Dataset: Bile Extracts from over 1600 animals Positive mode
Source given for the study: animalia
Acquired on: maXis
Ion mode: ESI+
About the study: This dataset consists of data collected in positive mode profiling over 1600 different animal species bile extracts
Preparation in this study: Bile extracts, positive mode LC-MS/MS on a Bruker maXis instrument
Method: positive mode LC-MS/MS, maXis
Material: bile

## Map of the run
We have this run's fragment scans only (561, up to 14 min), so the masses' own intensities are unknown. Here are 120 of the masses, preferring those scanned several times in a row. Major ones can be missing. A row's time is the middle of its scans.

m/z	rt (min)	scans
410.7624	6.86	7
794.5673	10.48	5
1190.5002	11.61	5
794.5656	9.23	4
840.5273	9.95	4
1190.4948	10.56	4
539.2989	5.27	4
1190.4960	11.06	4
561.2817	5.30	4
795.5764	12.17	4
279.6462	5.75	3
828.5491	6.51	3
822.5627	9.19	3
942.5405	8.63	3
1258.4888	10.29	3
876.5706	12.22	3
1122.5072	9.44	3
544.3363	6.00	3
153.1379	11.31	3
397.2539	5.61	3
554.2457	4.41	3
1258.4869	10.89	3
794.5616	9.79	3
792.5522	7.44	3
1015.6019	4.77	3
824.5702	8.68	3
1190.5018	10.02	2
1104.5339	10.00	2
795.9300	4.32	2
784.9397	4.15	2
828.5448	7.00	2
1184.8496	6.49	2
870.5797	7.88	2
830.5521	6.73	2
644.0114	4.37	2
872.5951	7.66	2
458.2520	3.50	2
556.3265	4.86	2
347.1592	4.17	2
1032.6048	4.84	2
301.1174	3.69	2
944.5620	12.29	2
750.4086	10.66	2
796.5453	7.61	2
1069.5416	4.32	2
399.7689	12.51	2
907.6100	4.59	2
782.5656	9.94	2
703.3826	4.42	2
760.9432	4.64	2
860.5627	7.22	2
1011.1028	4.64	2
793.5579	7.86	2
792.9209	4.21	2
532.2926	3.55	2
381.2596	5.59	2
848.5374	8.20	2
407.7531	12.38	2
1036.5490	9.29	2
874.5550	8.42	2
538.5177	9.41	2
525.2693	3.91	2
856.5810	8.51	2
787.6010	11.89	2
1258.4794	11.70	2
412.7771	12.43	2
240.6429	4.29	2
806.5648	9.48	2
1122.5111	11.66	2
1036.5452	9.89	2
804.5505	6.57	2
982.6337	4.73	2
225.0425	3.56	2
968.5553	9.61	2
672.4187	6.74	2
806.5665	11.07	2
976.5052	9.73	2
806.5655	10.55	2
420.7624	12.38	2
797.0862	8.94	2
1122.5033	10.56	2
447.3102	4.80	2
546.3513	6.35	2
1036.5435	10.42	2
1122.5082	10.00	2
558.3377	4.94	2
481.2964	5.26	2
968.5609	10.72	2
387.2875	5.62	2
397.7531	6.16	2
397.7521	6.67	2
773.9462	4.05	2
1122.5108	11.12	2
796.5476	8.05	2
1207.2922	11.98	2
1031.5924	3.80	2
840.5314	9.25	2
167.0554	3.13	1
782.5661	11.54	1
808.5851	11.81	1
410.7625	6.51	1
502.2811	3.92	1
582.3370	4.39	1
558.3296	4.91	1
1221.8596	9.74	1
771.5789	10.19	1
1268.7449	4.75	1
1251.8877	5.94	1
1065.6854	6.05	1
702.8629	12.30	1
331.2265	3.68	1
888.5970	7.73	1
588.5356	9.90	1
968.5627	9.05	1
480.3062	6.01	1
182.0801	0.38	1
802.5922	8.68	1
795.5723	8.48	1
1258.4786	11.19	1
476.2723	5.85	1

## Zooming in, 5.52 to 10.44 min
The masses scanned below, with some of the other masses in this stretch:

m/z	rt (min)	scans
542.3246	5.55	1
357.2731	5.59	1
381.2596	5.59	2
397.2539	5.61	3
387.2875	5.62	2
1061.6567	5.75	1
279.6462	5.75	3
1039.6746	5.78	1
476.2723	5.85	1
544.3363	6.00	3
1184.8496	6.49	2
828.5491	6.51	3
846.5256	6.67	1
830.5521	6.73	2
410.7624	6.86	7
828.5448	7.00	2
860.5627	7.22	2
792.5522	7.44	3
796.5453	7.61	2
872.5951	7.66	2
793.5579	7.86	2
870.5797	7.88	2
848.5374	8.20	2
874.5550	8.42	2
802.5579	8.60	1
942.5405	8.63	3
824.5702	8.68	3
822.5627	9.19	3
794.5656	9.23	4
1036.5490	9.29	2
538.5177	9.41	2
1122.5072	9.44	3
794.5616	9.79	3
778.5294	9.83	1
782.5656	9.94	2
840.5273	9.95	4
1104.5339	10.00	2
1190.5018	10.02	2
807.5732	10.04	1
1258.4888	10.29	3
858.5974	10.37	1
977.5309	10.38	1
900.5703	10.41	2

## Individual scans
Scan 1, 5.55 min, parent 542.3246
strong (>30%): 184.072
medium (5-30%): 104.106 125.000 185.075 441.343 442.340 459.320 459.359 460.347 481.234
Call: Tentatively the lipid LPC 20:5 (C28H48NO7P, [M+H]+). Estimated probability 0.66.
Peak assignments: m/z 104.106 C5H14NO+; m/z 125.000 C2H6O4P+; m/z 459.320 C25H48O5P+ (C3HNO2 lost)

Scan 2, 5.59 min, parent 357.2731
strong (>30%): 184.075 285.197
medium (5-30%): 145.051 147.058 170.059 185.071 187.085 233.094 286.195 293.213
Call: No confident formula. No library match.

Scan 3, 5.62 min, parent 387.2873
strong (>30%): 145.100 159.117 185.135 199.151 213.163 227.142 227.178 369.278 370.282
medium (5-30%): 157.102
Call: [M+H-2H2O]+ of C25H42O5, probably Cholic Acid, Methyl Ester, COC(=O)CCC(C)C1CCC2C3C(O)CC4CC(O)CCC4(C)C3CC(O)C12C. Estimated probability 0.90.
Peak assignments: m/z 145.100 C11H13+; m/z 157.102 C12H13+; m/z 159.117 C12H15+; m/z 213.163 C16H21+ (C9H18O3 lost); m/z 227.142 C16H19O+ (C9H20O2 lost); m/z 227.178 C17H23+ (C8H16O3 lost); m/z 369.278 C25H37O2+ (H2O lost)
Possible structures for C25H42O5 [M+H-2H2O]+ (probability): Cholic Acid, Methyl Ester, COC(=O)CCC(C)C1CCC2C3C(O)CC4CC(O)CCC4(C)C3CC(O)C12C: 90%; something else: 10%

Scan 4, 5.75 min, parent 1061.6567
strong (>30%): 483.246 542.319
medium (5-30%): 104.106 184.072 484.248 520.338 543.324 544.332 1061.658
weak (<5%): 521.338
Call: Ion formula probably C52H100N2NaO14P2+. Some main peaks are unassigned, so the spectrum may be mixed.

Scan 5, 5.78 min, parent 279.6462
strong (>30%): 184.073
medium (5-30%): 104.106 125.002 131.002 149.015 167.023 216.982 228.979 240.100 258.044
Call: No confident formula. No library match.

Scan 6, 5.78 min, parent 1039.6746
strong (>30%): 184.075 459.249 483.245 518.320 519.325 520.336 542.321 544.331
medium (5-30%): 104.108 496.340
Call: Ion formula probably C52H101N2O14P2+. A better scan would help confirm this. Estimated probability 0.82.
Peak assignments: m/z 104.108 C5H14NO+

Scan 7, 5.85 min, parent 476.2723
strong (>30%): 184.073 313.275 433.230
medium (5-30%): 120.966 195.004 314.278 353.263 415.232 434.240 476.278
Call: Tentatively the lipid LPE 16:0 (C21H44NO7P, [M+Na]+). Estimated probability 0.53.
Peak assignments: m/z 313.275 C19H37O3+ (C2H7NNaO4P lost); m/z 353.263 C19H38NaO4+ (C2H6NO3P lost); m/z 433.230 C19H39NaO7P+ (C2H5N lost); m/z 476.278 C21H44NNaO7P+ precursor

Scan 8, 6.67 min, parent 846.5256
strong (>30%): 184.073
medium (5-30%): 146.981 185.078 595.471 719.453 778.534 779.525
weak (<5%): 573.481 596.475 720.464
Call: Ion formula probably C45H78NNaO10P+. This ion alone may not settle the call. Estimated probability 0.86.

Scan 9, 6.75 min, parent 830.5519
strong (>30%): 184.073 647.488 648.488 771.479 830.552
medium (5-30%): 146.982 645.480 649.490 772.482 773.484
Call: Probably PC 34:1;O3, C42H82NO11P, as [M+Na]+. Estimated probability 0.81.
Peak assignments: m/z 771.479 C39H73NaO11P+ (C3H9N lost); m/z 830.552 C42H82NNaO11P+ precursor

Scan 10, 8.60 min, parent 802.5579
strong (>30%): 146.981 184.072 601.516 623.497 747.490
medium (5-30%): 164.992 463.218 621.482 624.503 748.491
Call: Ion formula probably C43H81NO10P+.
Peak assignments: m/z 601.516 C39H69O4+

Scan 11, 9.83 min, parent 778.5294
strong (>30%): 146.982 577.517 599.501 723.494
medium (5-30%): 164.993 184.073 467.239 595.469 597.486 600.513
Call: Ion formula probably C42H78NNaO8P+. Estimated probability 0.64.

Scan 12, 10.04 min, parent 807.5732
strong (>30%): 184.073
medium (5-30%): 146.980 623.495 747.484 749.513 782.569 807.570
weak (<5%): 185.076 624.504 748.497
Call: Probably PC 38:6, C46H80NO8P, as [M+H]+. What was isolated is the M+1 isotope of that ion. Estimated probability 0.85.

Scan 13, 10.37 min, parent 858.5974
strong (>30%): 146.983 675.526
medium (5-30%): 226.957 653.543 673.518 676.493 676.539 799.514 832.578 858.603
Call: Ion formula probably C48H86NNaO8P+. Estimated probability 0.59.

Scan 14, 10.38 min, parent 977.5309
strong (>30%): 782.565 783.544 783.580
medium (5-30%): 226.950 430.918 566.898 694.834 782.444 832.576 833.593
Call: Ion formula probably C47H81N2O19+. This ion alone may not settle the call. Estimated probability 0.60.

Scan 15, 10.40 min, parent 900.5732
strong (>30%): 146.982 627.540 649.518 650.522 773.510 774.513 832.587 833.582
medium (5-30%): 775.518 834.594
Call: Ion formula probably C49H84NNaO10P+. This ion alone may not settle the call. Estimated probability 0.68.
Peak assignments: m/z 627.540 C36H77NaO4P+

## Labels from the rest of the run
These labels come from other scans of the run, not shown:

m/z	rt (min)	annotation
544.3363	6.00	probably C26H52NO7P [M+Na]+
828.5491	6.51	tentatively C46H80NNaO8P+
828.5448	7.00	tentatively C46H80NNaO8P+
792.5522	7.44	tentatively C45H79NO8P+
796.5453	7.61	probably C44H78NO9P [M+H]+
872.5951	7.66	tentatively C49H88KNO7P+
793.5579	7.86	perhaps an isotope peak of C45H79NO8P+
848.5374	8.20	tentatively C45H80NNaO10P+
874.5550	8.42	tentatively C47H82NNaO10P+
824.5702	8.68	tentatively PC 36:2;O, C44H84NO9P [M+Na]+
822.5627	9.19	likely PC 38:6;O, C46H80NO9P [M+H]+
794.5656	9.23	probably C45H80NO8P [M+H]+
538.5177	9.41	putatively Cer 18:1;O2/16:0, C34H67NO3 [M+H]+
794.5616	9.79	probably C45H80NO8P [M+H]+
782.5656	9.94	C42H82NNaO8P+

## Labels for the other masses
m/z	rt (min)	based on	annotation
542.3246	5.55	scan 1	tentatively LPC 20:5, C28H48NO7P [M+H]+
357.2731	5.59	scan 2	unknown
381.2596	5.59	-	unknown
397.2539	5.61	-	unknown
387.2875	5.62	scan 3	likely Cholic Acid, Methyl Ester, C25H42O5 [M+H-2H2O]+
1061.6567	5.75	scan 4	tentatively C52H100N2NaO14P2+ (the spectrum may be mixed)
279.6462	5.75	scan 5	unknown
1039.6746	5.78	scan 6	tentatively C52H101N2O14P2+
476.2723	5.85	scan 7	tentatively LPE 16:0, C21H44NO7P [M+Na]+
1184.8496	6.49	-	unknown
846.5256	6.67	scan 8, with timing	tentatively C45H78NNaO10P+, though it may just be [M+K]+ of the molecule that gives 830.5521 (likely PC 34:1;O3)
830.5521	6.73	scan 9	likely PC 34:1;O3, C42H82NO11P [M+Na]+
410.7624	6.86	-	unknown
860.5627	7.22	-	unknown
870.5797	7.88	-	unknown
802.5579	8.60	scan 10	tentatively C43H81NO10P+
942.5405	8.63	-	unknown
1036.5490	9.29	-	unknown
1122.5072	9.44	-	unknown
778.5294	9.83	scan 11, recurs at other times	tentatively C42H78NNaO8P+ (perhaps background, or a peak's tail)
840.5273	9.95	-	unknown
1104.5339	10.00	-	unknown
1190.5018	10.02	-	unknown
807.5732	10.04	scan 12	perhaps an isotope peak of C46H81NO8P+
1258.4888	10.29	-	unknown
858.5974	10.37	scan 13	tentatively C48H86NNaO8P+
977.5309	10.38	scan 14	tentatively C47H81N2O19+
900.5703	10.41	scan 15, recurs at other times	tentatively C49H84NNaO10P+ (perhaps background, or a peak's tail)